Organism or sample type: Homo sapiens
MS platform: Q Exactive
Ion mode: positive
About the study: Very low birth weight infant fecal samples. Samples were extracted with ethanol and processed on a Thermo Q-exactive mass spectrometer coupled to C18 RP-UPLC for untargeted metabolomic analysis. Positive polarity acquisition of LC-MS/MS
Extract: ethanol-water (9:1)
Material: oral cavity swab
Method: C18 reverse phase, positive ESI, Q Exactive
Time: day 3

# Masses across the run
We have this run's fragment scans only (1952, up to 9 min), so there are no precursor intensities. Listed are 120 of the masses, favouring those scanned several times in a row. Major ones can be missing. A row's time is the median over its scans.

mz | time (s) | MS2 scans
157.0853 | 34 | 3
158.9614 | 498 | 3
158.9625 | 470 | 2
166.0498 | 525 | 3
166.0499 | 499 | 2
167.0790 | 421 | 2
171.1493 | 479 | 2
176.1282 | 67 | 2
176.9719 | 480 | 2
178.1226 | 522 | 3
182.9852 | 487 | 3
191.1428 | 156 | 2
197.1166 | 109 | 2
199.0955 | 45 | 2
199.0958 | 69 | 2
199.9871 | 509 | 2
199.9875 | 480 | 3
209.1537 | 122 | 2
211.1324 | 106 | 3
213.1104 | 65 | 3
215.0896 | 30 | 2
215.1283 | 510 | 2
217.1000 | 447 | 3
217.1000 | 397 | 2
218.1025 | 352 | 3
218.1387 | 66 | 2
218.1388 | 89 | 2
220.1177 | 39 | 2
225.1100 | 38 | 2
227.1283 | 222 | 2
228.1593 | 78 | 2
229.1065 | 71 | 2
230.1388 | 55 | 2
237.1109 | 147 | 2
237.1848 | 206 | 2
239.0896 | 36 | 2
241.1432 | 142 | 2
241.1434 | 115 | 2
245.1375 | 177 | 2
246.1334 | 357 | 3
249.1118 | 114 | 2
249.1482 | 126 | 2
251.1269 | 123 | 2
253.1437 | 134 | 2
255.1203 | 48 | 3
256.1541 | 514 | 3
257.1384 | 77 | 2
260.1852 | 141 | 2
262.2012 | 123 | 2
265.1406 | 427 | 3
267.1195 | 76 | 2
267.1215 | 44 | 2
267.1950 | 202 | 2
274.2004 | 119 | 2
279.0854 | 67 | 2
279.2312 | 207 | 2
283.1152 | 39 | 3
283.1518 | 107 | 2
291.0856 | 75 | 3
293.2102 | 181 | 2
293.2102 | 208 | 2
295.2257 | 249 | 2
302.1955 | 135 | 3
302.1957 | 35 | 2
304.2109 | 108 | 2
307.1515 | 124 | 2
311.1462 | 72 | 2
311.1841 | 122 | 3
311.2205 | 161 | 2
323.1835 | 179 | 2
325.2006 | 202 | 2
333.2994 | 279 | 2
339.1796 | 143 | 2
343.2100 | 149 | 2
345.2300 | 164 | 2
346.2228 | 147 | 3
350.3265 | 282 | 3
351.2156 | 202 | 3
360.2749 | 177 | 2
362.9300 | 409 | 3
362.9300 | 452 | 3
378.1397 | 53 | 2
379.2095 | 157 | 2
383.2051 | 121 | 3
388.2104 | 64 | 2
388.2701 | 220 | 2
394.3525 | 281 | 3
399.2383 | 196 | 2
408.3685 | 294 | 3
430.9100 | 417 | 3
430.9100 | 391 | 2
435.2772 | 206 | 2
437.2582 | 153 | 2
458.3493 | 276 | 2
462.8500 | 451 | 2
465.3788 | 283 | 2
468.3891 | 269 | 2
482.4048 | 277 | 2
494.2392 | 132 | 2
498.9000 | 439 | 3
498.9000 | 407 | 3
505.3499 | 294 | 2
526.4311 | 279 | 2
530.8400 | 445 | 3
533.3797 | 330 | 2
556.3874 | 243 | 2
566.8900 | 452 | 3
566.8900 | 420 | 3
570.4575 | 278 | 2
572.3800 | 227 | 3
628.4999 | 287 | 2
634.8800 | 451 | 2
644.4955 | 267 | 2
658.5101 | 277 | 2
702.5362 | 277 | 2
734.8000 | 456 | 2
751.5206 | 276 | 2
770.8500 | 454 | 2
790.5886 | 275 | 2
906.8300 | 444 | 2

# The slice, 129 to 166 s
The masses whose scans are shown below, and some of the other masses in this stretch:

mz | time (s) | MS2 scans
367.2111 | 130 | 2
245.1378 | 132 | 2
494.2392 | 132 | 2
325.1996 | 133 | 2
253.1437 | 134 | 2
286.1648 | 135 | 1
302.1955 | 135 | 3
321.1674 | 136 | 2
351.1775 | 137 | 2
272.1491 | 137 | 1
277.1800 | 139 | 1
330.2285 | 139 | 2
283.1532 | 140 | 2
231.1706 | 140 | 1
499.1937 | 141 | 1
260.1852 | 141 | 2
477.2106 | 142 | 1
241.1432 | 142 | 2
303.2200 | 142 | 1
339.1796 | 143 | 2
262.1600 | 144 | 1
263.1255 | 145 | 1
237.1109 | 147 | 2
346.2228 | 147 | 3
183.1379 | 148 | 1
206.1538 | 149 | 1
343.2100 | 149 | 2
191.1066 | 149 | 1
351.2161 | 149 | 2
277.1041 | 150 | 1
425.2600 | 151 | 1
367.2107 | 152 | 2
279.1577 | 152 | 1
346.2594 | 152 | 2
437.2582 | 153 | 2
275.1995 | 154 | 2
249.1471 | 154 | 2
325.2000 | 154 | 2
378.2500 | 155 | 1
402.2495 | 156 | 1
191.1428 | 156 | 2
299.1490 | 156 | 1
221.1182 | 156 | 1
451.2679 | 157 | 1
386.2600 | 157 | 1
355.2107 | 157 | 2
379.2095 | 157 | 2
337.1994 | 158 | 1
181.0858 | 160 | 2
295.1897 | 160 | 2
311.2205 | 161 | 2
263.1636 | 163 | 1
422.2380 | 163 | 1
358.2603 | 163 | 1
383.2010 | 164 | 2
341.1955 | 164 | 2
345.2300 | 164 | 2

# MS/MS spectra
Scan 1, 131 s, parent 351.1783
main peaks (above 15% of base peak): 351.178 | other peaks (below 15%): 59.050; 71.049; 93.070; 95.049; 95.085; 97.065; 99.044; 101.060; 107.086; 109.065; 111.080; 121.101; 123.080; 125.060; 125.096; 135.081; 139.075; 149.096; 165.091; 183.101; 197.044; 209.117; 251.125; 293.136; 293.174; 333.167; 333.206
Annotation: C17H28NaO6+; most likely C17H28O6 as [M+Na]+. No structure assigned. This scan alone may not settle the call.
Fragment ions: m/z 351.178 C17H28NaO6+ precursor; m/z 333.167 C17H26NaO5+ (loss of H2O); m/z 251.125 C12H20NaO4+ (loss of C5H8O2); m/z 197.044 C9H9O5+; m/z 183.101 C10H15O3+ (loss of C7H13NaO3); m/z 165.091 C10H13O2+ (loss of C7H15NaO4); m/z 139.075 C8H11O2+; m/z 125.060 C7H9O2+; m/z 111.080 C7H11O+; m/z 109.065 C7H9O+; m/z 107.086 C8H11+; m/z 101.060 C5H9O2+; m/z 99.044 C5H7O2+; m/z 97.065 C6H9O+; m/z 95.085 C7H11+; m/z 95.049 C6H7O+; m/z 93.070 C7H9+; m/z 71.049 C4H7O+; m/z 59.050 C3H7O+

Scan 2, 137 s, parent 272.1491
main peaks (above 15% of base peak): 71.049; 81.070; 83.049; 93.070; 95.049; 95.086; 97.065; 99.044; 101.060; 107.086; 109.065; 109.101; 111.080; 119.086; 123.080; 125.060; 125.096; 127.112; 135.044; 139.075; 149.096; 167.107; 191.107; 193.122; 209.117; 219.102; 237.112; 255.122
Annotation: C13H22NO5+; most likely C13H18O5 as [M+NH4]+. No structure assigned.
Fragment ions: m/z 255.122 C13H19O5+ (loss of NH3); m/z 237.112 C13H17O4+ (loss of H2O + NH3); m/z 219.102 C13H15O3+ (loss of 2 H2O + NH3); m/z 209.117 C12H17O3+ (loss of CH5NO2); m/z 193.122 C12H17O2+ (loss of CH5NO3); m/z 191.107 C12H15O2+; m/z 167.107 C10H15O2+ (loss of C3H7NO3); m/z 139.075 C8H11O2+ (loss of C5H11NO3); m/z 135.044 C8H7O2+; m/z 127.112 C8H15O+ (loss of C5H7NO4); m/z 125.060 C7H9O2+ (loss of C6H13NO3); m/z 119.086 C9H11+ (loss of C4H11NO5); m/z 111.080 C7H11O+ (loss of C6H11NO4); m/z 109.101 C8H13+ (loss of C5H9NO5); m/z 109.065 C7H9O+ (loss of C6H13NO4); m/z 107.086 C8H11+ (loss of C5H11NO5); m/z 101.060 C5H9O2+ (loss of C8H13NO3); m/z 99.044 C5H7O2+ (loss of C8H15NO3); m/z 97.065 C6H9O+ (loss of C7H13NO4); m/z 95.086 C7H11+ (loss of C6H11NO5); m/z 95.049 C6H7O+ (loss of C7H15NO4); m/z 93.070 C7H9+ (loss of C6H13NO5); m/z 83.049 C5H7O+ (loss of C8H15NO4); m/z 81.070 C6H9+ (loss of C7H13NO5); m/z 71.049 C4H7O+

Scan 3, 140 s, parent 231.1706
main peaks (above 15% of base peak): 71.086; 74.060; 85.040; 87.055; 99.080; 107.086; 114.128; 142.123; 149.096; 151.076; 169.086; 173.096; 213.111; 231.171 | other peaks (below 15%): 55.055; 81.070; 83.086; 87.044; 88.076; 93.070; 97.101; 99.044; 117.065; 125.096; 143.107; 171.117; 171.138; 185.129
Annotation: C11H23N2O3+; most likely C11H22N2O3 as [M+H]+. No structure assigned.
Fragment ions: m/z 231.171 C11H23N2O3+ precursor; m/z 185.129 C9H17N2O2+ (loss of C2H6O); m/z 171.138 C10H19O2+ (loss of CH4N2O); m/z 143.107 C8H15O2+ (loss of C3H8N2O); m/z 142.123 C8H16NO+ (loss of C3H7NO2); m/z 117.065 C4H9N2O2+ (loss of C7H14O); m/z 114.128 C7H16N+ (loss of C4H7NO3); m/z 107.086 C8H11+; m/z 99.080 C6H11O+ (loss of C5H12N2O2); m/z 99.044 C5H7O2+ (loss of C6H16N2O); m/z 97.101 C7H13+ (loss of C4H10N2O3); m/z 93.070 C7H9+; m/z 88.076 C4H10NO+ (loss of C7H13NO2); m/z 87.055 C3H7N2O+ (loss of C8H16O2); m/z 85.040 C3H5N2O+ (loss of C8H18O2); m/z 83.086 C6H11+ (loss of C5H12N2O3); m/z 81.070 C6H9+ (loss of C5H14N2O3); m/z 74.060 C3H8NO+ (loss of C8H15NO2); m/z 71.086 C5H11+ (loss of C6H12N2O3); m/z 55.055 C4H7+ (loss of C7H16N2O3)

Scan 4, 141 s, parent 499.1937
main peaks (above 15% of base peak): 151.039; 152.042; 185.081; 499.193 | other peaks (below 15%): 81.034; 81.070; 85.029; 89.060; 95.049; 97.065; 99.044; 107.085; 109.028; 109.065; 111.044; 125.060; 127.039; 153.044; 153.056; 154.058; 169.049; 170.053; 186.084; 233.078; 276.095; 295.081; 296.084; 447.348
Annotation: C25H32NaO9+; most likely C25H32O9 as [M+Na]+. No structure assigned. Another ion of the same compound would help confirm this.
Fragment ions: m/z 499.193 C25H32NaO9+ precursor; m/z 233.078 C11H14NaO4+; m/z 185.081 C9H13O4+; m/z 169.049 C8H9O4+; m/z 153.056 C8H9O3+; m/z 151.039 C8H7O3+; m/z 125.060 C7H9O2+; m/z 109.065 C7H9O+; m/z 99.044 C5H7O2+; m/z 81.034 C5H5O+

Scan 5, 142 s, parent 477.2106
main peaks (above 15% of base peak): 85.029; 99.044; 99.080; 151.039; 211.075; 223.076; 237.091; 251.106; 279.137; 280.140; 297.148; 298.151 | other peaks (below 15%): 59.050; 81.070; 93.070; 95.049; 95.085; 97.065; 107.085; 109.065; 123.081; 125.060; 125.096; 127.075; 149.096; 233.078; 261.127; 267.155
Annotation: Comes out with scan 4, and together they fit one molecule, C25H32O9, as [M+Na]+ there and [M+H]+ here. The ion is then C25H33O9+.
Fragment ions: m/z 297.148 C19H21O3+ (loss of C6H12O6); m/z 279.137 C19H19O2+ (loss of C6H14O7); m/z 261.127 C19H17O+; m/z 251.106 C17H15O2+; m/z 237.091 C16H13O2+; m/z 223.076 C15H11O2+; m/z 211.075 C14H11O2+; m/z 151.039 C8H7O3+; m/z 127.075 C7H11O2+; m/z 125.060 C7H9O2+; m/z 109.065 C7H9O+; m/z 107.085 C8H11+; m/z 99.080 C6H11O+; m/z 99.044 C5H7O2+; m/z 97.065 C6H9O+; m/z 95.085 C7H11+; m/z 95.049 C6H7O+; m/z 93.070 C7H9+; m/z 85.029 C4H5O2+; m/z 81.070 C6H9+; m/z 59.050 C3H7O+

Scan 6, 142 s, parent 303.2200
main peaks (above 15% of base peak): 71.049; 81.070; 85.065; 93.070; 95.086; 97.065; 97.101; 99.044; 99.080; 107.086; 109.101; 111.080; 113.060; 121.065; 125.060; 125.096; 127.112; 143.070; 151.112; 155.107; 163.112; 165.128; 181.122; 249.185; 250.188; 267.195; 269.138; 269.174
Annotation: C16H31O5+; most likely C16H30O5 as [M+H]+. No structure assigned.
Fragment ions: m/z 269.174 C15H25O4+; m/z 267.195 C16H27O3+ (loss of 2 H2O); m/z 249.185 C16H25O2+ (loss of 3 H2O); m/z 165.128 C11H17O+; m/z 163.112 C11H15O+; m/z 155.107 C9H15O2+ (loss of C7H16O3); m/z 151.112 C10H15O+; m/z 143.070 C7H11O3+ (loss of C9H20O2); m/z 127.112 C8H15O+ (loss of C8H16O4); m/z 125.060 C7H9O2+; m/z 121.065 C8H9O+; m/z 113.060 C6H9O2+ (loss of C10H22O3); m/z 111.080 C7H11O+ (loss of C9H20O4); m/z 109.101 C8H13+ (loss of C8H18O5); m/z 107.086 C8H11+; m/z 99.080 C6H11O+; m/z 99.044 C5H7O2+; m/z 97.101 C7H13+; m/z 97.065 C6H9O+; m/z 95.086 C7H11+; m/z 93.070 C7H9+; m/z 85.065 C5H9O+; m/z 81.070 C6H9+; m/z 71.049 C4H7O+

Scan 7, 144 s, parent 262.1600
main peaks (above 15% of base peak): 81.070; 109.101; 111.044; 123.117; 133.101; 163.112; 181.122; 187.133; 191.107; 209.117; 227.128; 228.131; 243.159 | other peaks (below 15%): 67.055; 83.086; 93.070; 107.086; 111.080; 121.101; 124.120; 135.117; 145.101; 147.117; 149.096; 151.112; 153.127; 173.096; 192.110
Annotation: Fragments with one fitting formula: 135.117 C10H15+, 123.117 C9H15+, 109.101 C8H13+, 83.086 C6H11+, 81.070 C6H9+, 67.055 C5H7+.

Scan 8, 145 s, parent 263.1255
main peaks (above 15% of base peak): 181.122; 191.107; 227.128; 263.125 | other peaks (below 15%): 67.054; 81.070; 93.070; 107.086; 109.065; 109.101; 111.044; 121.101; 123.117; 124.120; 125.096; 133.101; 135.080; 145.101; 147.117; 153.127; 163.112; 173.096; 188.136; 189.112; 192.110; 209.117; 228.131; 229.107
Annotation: The ion is C13H20NaO4+. Another ion of the same compound would help confirm this.
Fragment ions: m/z 263.125 C13H20NaO4+ precursor; m/z 227.128 C12H19O4+ (loss of CHNa); m/z 209.117 C12H17O3+ (loss of CH3NaO); m/z 191.107 C12H15O2+; m/z 189.112 C9H17O4+ (loss of C4H3Na); m/z 181.122 C11H17O2+ (loss of C2H3NaO2); m/z 173.096 C12H13O+; m/z 163.112 C11H15O+ (loss of C2H5NaO3); m/z 153.127 C10H17O+ (loss of C3H3NaO3); m/z 147.117 C11H15+ (loss of C2H5NaO4); m/z 145.101 C11H13+; m/z 123.117 C9H15+ (loss of C4H5NaO4); m/z 111.044 C6H7O2+ (loss of C7H13NaO2); m/z 109.101 C8H13+ (loss of C5H7NaO4); m/z 109.065 C7H9O+ (loss of C6H11NaO3); m/z 107.086 C8H11+ (loss of C5H9NaO4); m/z 93.070 C7H9+ (loss of C6H11NaO4); m/z 81.070 C6H9+ (loss of C7H11NaO4); m/z 67.054 C5H7+ (loss of C8H13NaO4)

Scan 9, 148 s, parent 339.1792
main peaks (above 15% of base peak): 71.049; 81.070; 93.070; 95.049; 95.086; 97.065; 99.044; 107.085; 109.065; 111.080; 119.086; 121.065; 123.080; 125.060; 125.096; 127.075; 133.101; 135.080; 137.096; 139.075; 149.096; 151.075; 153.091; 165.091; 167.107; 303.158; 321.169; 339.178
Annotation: The ion is C18H27O6+.
Fragment ions: m/z 339.178 C18H27O6+ precursor; m/z 321.169 C18H25O5+ (loss of H2O); m/z 303.158 C18H23O4+ (loss of 2 H2O); m/z 167.107 C10H15O2+ (loss of C8H12O4); m/z 165.091 C10H13O2+ (loss of C8H14O4); m/z 153.091 C9H13O2+ (loss of C9H14O4); m/z 151.075 C9H11O2+ (loss of C9H16O4); m/z 139.075 C8H11O2+; m/z 137.096 C9H13O+; m/z 127.075 C7H11O2+; m/z 125.060 C7H9O2+; m/z 121.065 C8H9O+; m/z 119.086 C9H11+; m/z 111.080 C7H11O+; m/z 109.065 C7H9O+; m/z 107.085 C8H11+; m/z 99.044 C5H7O2+; m/z 97.065 C6H9O+; m/z 95.086 C7H11+; m/z 95.049 C6H7O+; m/z 93.070 C7H9+; m/z 81.070 C6H9+; m/z 71.049 C4H7O+

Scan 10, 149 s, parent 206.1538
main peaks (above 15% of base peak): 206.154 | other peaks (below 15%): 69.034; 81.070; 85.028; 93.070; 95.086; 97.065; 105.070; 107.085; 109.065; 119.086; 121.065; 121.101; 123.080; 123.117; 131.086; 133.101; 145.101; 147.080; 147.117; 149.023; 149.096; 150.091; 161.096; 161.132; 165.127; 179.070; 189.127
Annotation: The ion is C13H20NO+.
Fragment ions: m/z 206.154 C13H20NO+ precursor; m/z 189.127 C13H17O+ (loss of NH3); m/z 165.127 C11H17O+ (loss of C2H3N); m/z 161.132 C12H17+ (loss of CH3NO); m/z 161.096 C11H13O+ (loss of C2H7N); m/z 150.091 C9H12NO+ (loss of C4H8); m/z 147.117 C11H15+ (loss of C2H5NO); m/z 147.080 C10H11O+ (loss of C3H9N); m/z 145.101 C11H13+ (loss of C2H7NO); m/z 131.086 C10H11+ (loss of C3H9NO); m/z 123.117 C9H15+ (loss of C4H5NO); m/z 121.065 C8H9O+ (loss of C5H11N); m/z 119.086 C9H11+ (loss of C4H9NO); m/z 109.065 C7H9O+ (loss of C6H11N); m/z 107.085 C8H11+ (loss of C5H9NO); m/z 105.070 C8H9+ (loss of C5H11NO); m/z 97.065 C6H9O+ (loss of C7H11N); m/z 95.086 C7H11+ (loss of C6H9NO); m/z 93.070 C7H9+ (loss of C6H11NO); m/z 81.070 C6H9+ (loss of C7H11NO); m/z 69.034 C4H5O+ (loss of C9H15N)

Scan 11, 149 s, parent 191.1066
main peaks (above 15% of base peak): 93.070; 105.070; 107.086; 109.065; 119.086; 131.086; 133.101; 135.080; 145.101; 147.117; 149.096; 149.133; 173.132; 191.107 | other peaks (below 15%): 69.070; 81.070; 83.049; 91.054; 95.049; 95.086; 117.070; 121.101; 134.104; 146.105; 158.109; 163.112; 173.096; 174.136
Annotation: C12H15O2+; most likely C12H14O2 as [M+H]+. No structure assigned.
Fragment ions: m/z 191.107 C12H15O2+ precursor; m/z 173.096 C12H13O+ (loss of H2O); m/z 163.112 C11H15O+ (loss of CO); m/z 147.117 C11H15+ (loss of CO2); m/z 145.101 C11H13+ (loss of CH2O2); m/z 131.086 C10H11+ (loss of C2H4O2); m/z 119.086 C9H11+ (loss of C3H4O2); m/z 117.070 C9H9+ (loss of C3H6O2); m/z 109.065 C7H9O+ (loss of C5H6O); m/z 107.086 C8H11+ (loss of C4H4O2); m/z 105.070 C8H9+ (loss of C4H6O2); m/z 95.086 C7H11+ (loss of C5H4O2); m/z 95.049 C6H7O+ (loss of C6H8O); m/z 93.070 C7H9+ (loss of C5H6O2); m/z 91.054 C7H7+ (loss of C5H8O2); m/z 83.049 C5H7O+ (loss of C7H8O); m/z 81.070 C6H9+ (loss of C6H6O2); m/z 69.070 C5H9+ (loss of C7H6O2)
Ranked candidates for C12H14O2 [M+H]+: Ligustilide, CCCC=C1OC(=O)C2=C1CCC=C2 (19%); none of these (81%)

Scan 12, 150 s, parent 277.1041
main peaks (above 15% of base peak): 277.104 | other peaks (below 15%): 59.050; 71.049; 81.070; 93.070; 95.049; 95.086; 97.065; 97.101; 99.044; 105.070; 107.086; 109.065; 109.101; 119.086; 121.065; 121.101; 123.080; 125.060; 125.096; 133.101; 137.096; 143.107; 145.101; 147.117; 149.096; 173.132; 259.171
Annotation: C13H18NaO5+; most likely C13H18O5 as [M+Na]+. No structure assigned.
Fragment ions: m/z 277.104 C13H18NaO5+ precursor; m/z 147.117 C11H15+ (loss of C2H3NaO5); m/z 145.101 C11H13+ (loss of C2H5NaO5); m/z 143.107 C8H15O2+ (loss of C5H3NaO3); m/z 137.096 C9H13O+ (loss of C4H5NaO4); m/z 125.060 C7H9O2+ (loss of C6H9NaO3); m/z 121.065 C8H9O+ (loss of C5H9NaO4); m/z 119.086 C9H11+ (loss of C4H7NaO5); m/z 109.101 C8H13+ (loss of C5H5NaO5); m/z 109.065 C7H9O+ (loss of C6H9NaO4); m/z 107.086 C8H11+ (loss of C5H7NaO5); m/z 105.070 C8H9+ (loss of C5H9NaO5); m/z 99.044 C5H7O2+ (loss of C8H11NaO3); m/z 97.101 C7H13+ (loss of C6H5NaO5); m/z 97.065 C6H9O+ (loss of C7H9NaO4); m/z 95.086 C7H11+ (loss of C6H7NaO5); m/z 95.049 C6H7O+ (loss of C7H11NaO4); m/z 93.070 C7H9+ (loss of C6H9NaO5); m/z 81.070 C6H9+ (loss of C7H9NaO5); m/z 71.049 C4H7O+; m/z 59.050 C3H7O+

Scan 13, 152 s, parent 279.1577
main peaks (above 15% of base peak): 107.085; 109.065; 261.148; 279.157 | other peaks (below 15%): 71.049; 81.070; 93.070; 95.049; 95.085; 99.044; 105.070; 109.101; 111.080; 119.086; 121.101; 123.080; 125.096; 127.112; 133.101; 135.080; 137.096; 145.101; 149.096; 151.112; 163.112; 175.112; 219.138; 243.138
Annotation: C16H23O4+; most likely C16H22O4 as [M+H]+. No structure assigned.
Fragment ions: m/z 279.157 C16H23O4+ precursor; m/z 261.148 C16H21O3+ (loss of H2O); m/z 243.138 C16H19O2+ (loss of 2 H2O); m/z 219.138 C14H19O2+ (loss of C2H4O2); m/z 175.112 C12H15O+ (loss of C4H8O3); m/z 163.112 C11H15O+ (loss of C5H8O3); m/z 151.112 C10H15O+ (loss of C6H8O3); m/z 145.101 C11H13+ (loss of C5H10O4); m/z 137.096 C9H13O+ (loss of C7H10O3); m/z 127.112 C8H15O+ (loss of C8H8O3); m/z 119.086 C9H11+ (loss of C7H12O4); m/z 111.080 C7H11O+ (loss of C9H12O3); m/z 109.101 C8H13+ (loss of C8H10O4); m/z 109.065 C7H9O+ (loss of C9H14O3); m/z 107.085 C8H11+ (loss of C8H12O4); m/z 105.070 C8H9+ (loss of C8H14O4); m/z 99.044 C5H7O2+ (loss of C11H16O2); m/z 95.085 C7H11+ (loss of C9H12O4); m/z 95.049 C6H7O+ (loss of C10H16O3); m/z 93.070 C7H9+ (loss of C9H14O4); m/z 81.070 C6H9+ (loss of C10H14O4); m/z 71.049 C4H7O+

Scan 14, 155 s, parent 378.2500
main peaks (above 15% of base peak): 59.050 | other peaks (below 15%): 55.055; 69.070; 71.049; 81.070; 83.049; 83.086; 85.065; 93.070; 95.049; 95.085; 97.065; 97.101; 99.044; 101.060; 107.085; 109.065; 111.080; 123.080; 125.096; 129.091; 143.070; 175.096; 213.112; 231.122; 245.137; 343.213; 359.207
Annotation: C18H36NO7+; most likely C18H32O7 as [M+NH4]+. No structure assigned.
Fragment ions: m/z 231.122 C11H19O5+ (loss of C7H17NO2); m/z 175.096 C8H15O4+; m/z 111.080 C7H11O+; m/z 109.065 C7H9O+; m/z 107.085 C8H11+; m/z 101.060 C5H9O2+; m/z 99.044 C5H7O2+; m/z 95.085 C7H11+; m/z 93.070 C7H9+; m/z 83.086 C6H11+; m/z 83.049 C5H7O+; m/z 59.050 C3H7O+; m/z 55.055 C4H7+

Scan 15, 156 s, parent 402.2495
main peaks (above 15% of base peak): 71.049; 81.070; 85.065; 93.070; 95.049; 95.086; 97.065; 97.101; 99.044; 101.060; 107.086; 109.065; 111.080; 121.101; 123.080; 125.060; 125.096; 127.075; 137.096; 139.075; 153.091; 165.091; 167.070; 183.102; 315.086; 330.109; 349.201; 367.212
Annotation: C20H36NO7+; most likely C20H32O7 as [M+NH4]+. No structure assigned.
Fragment ions: m/z 367.212 C20H31O6+ (loss of H2O + NH3); m/z 349.201 C20H29O5+ (loss of 2 H2O + NH3); m/z 183.102 C10H15O3+; m/z 167.070 C9H11O3+; m/z 165.091 C10H13O2+; m/z 153.091 C9H13O2+; m/z 139.075 C8H11O2+; m/z 137.096 C9H13O+; m/z 127.075 C7H11O2+; m/z 125.060 C7H9O2+; m/z 111.080 C7H11O+; m/z 109.065 C7H9O+; m/z 107.086 C8H11+; m/z 101.060 C5H9O2+; m/z 99.044 C5H7O2+; m/z 97.101 C7H13+; m/z 97.065 C6H9O+; m/z 95.086 C7H11+; m/z 95.049 C6H7O+; m/z 93.070 C7H9+; m/z 85.065 C5H9O+; m/z 81.070 C6H9+; m/z 71.049 C4H7O+

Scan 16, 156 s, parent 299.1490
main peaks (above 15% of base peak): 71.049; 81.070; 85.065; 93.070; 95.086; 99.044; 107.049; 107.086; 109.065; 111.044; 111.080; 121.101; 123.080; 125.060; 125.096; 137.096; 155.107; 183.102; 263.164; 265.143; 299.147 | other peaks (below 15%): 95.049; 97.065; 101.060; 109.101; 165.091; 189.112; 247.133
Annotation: C15H23O6+; most likely C15H22O6 as [M+H]+. No structure assigned.
Fragment ions: m/z 299.147 C15H23O6+ precursor; m/z 189.112 C9H17O4+ (loss of C6H6O2); m/z 183.102 C10H15O3+ (loss of C5H8O3); m/z 165.091 C10H13O2+ (loss of C5H10O4); m/z 155.107 C9H15O2+ (loss of C6H8O4); m/z 137.096 C9H13O+ (loss of C6H10O5); m/z 125.060 C7H9O2+ (loss of C8H14O4); m/z 111.080 C7H11O+ (loss of C8H12O5); m/z 111.044 C6H7O2+ (loss of C9H16O4); m/z 109.101 C8H13+ (loss of C7H10O6); m/z 109.065 C7H9O+ (loss of C8H14O5); m/z 107.086 C8H11+ (loss of C7H12O6); m/z 107.049 C7H7O+ (loss of C8H16O5); m/z 101.060 C5H9O2+ (loss of C10H14O4); m/z 99.044 C5H7O2+; m/z 97.065 C6H9O+; m/z 95.086 C7H11+; m/z 95.049 C6H7O+; m/z 93.070 C7H9+; m/z 85.065 C5H9O+; m/z 81.070 C6H9+; m/z 71.049 C4H7O+

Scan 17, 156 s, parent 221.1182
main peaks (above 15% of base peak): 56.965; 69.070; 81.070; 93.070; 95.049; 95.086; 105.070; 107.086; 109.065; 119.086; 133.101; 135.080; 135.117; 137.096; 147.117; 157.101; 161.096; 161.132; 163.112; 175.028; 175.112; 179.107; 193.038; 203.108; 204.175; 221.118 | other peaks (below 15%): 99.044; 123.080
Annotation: Best ion formula, uncertain: C13H17O3+.
Fragment ions: m/z 221.118 C13H17O3+ precursor; m/z 203.108 C13H15O2+ (loss of H2O); m/z 179.107 C11H15O2+ (loss of C2H2O); m/z 175.112 C12H15O+ (loss of CH2O2); m/z 163.112 C11H15O+ (loss of C2H2O2); m/z 161.096 C11H13O+ (loss of C2H4O2); m/z 157.101 C12H13+ (loss of CH2O2 + H2O); m/z 147.117 C11H15+ (loss of C2H2O3); m/z 137.096 C9H13O+ (loss of C4H4O2); m/z 135.117 C10H15+ (loss of C3H2O3); m/z 119.086 C9H11+ (loss of C4H6O3); m/z 109.065 C7H9O+ (loss of C6H8O2); m/z 107.086 C8H11+ (loss of C5H6O3); m/z 105.070 C8H9+ (loss of C5H8O3); m/z 99.044 C5H7O2+ (loss of C8H10O); m/z 95.086 C7H11+ (loss of C6H6O3); m/z 95.049 C6H7O+ (loss of C7H10O2); m/z 93.070 C7H9+ (loss of C6H8O3); m/z 81.070 C6H9+ (loss of C7H8O3); m/z 69.070 C5H9+ (loss of C8H8O3)
Ranked candidates for C13H16O3 [M+H]+: CC(=O)C=CC12OC1(C)C=CC(=O)C2(C)C (15%); none of these (85%)

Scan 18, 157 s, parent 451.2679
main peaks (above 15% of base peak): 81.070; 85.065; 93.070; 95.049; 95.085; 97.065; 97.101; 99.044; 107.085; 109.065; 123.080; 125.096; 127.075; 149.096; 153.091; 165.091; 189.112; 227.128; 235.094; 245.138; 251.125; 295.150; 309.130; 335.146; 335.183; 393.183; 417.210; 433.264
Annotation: Ranked ion formulas (unconfirmed): C25H39O7+ 0.39. Fragments with one fitting formula: 107.085 C8H11+, 97.101 C7H13+, 95.085 C7H11+, 93.070 C7H9+, 81.070 C6H9+.

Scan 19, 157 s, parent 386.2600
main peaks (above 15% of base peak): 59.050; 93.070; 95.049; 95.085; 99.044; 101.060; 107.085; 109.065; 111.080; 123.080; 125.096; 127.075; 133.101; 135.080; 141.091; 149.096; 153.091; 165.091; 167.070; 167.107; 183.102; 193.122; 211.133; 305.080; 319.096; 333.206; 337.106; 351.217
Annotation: Fragments with one fitting formula: 107.085 C8H11+, 95.085 C7H11+, 93.070 C7H9+, 59.050 C3H7O+.

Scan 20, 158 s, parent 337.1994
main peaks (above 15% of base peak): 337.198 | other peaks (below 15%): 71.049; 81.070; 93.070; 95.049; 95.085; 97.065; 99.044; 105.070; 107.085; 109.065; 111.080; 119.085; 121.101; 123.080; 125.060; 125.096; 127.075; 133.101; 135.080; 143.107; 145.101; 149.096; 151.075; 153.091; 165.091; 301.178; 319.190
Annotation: Best ion formula, uncertain: C19H29O5+. Another ion of the same compound would help confirm this.
Fragment ions: m/z 337.198 C19H29O5+ precursor; m/z 319.190 C19H27O4+ (loss of H2O); m/z 301.178 C19H25O3+ (loss of 2 H2O); m/z 165.091 C10H13O2+ (loss of C9H16O3); m/z 153.091 C9H13O2+ (loss of C10H16O3); m/z 151.075 C9H11O2+ (loss of C10H18O3); m/z 145.101 C11H13+ (loss of C8H16O5); m/z 143.107 C8H15O2+ (loss of C11H14O3); m/z 127.075 C7H11O2+; m/z 125.060 C7H9O2+; m/z 119.085 C9H11+; m/z 111.080 C7H11O+; m/z 109.065 C7H9O+; m/z 107.085 C8H11+; m/z 105.070 C8H9+; m/z 99.044 C5H7O2+; m/z 97.065 C6H9O+; m/z 95.085 C7H11+; m/z 95.049 C6H7O+; m/z 93.070 C7H9+; m/z 81.070 C6H9+; m/z 71.049 C4H7O+

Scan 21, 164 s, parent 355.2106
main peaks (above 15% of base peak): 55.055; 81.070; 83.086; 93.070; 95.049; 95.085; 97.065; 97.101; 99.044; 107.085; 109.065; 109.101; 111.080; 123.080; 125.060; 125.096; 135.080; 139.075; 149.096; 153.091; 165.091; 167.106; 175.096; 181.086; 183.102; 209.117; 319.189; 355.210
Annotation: The ion is C19H31O6+.
Fragment ions: m/z 355.210 C19H31O6+ precursor; m/z 319.189 C19H27O4+ (loss of 2 H2O); m/z 209.117 C12H17O3+ (loss of C7H14O3); m/z 183.102 C10H15O3+ (loss of C9H16O3); m/z 181.086 C10H13O3+ (loss of C9H18O3); m/z 175.096 C8H15O4+ (loss of C11H16O2); m/z 167.106 C10H15O2+ (loss of C9H16O4); m/z 165.091 C10H13O2+ (loss of C9H18O4); m/z 153.091 C9H13O2+; m/z 139.075 C8H11O2+; m/z 125.060 C7H9O2+; m/z 111.080 C7H11O+; m/z 109.101 C8H13+; m/z 109.065 C7H9O+; m/z 107.085 C8H11+; m/z 99.044 C5H7O2+; m/z 97.101 C7H13+; m/z 97.065 C6H9O+; m/z 95.085 C7H11+; m/z 95.049 C6H7O+; m/z 93.070 C7H9+; m/z 83.086 C6H11+; m/z 81.070 C6H9+; m/z 55.055 C4H7+

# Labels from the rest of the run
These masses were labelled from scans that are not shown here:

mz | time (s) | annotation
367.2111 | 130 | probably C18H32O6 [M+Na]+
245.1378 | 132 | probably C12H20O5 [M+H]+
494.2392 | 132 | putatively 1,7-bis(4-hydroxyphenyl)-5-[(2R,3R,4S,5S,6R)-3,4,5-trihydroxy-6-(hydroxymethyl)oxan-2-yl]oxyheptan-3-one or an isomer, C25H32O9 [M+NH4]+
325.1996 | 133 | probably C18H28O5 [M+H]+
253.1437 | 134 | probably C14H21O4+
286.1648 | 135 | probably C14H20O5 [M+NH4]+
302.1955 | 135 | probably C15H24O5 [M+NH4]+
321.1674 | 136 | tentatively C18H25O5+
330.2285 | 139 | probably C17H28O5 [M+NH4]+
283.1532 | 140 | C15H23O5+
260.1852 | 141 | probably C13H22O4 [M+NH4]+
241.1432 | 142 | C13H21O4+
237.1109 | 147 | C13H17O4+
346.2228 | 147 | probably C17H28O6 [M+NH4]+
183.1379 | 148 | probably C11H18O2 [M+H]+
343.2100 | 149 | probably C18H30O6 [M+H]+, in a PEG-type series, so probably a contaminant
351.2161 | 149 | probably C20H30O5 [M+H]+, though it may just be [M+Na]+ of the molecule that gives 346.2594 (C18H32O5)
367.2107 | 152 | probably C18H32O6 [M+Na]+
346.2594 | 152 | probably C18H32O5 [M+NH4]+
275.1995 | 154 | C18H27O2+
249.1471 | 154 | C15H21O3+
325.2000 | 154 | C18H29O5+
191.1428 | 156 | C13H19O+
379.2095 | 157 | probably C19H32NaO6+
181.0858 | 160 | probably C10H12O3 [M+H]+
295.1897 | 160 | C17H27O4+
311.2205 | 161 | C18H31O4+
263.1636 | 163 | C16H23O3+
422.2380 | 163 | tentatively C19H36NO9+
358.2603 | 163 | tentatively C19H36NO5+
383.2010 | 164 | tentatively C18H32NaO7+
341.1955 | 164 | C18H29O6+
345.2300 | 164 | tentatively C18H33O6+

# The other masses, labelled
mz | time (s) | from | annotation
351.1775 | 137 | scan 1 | probably C17H28O6 [M+Na]+
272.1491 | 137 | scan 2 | probably C13H18O5 [M+NH4]+
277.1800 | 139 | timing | probably [M+H-2H2O]+ of the molecule that gives 330.2285 (C17H28O5)
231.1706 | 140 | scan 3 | probably C11H22N2O3 [M+H]+
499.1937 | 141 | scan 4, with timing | probably [M+Na]+ of the molecule that gives 477.2106 (C25H32O9)
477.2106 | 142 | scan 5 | probably C25H32O9 [M+H]+
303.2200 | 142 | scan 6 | probably C16H30O5 [M+H]+
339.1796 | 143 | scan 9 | C18H27O6+
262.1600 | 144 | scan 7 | unassigned
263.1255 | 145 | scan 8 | probably C13H20NaO4+
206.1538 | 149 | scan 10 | C13H20NO+
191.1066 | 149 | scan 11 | probably C12H14O2 [M+H]+
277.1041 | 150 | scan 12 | probably C13H18O5 [M+Na]+
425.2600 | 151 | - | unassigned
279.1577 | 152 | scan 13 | probably C16H22O4 [M+H]+
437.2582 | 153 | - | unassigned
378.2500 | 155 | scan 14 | probably C18H32O7 [M+NH4]+
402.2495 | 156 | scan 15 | probably C20H32O7 [M+NH4]+
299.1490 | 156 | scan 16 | probably C15H22O6 [M+H]+
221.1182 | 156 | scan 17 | tentatively C13H17O3+
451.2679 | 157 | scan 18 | unassigned
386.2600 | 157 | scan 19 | unassigned
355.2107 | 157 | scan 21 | C19H31O6+
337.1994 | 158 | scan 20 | tentatively C19H29O5+

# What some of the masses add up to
- At 139 s, 2 masses probably come from one molecule, C17H28O5: 330.2285 [M+NH4]+ and 277.1800 [M+H-2H2O]+.
- At 142 s, 2 masses probably come from one molecule, C25H32O9: 477.2106 [M+H]+ and 499.1937 [M+Na]+.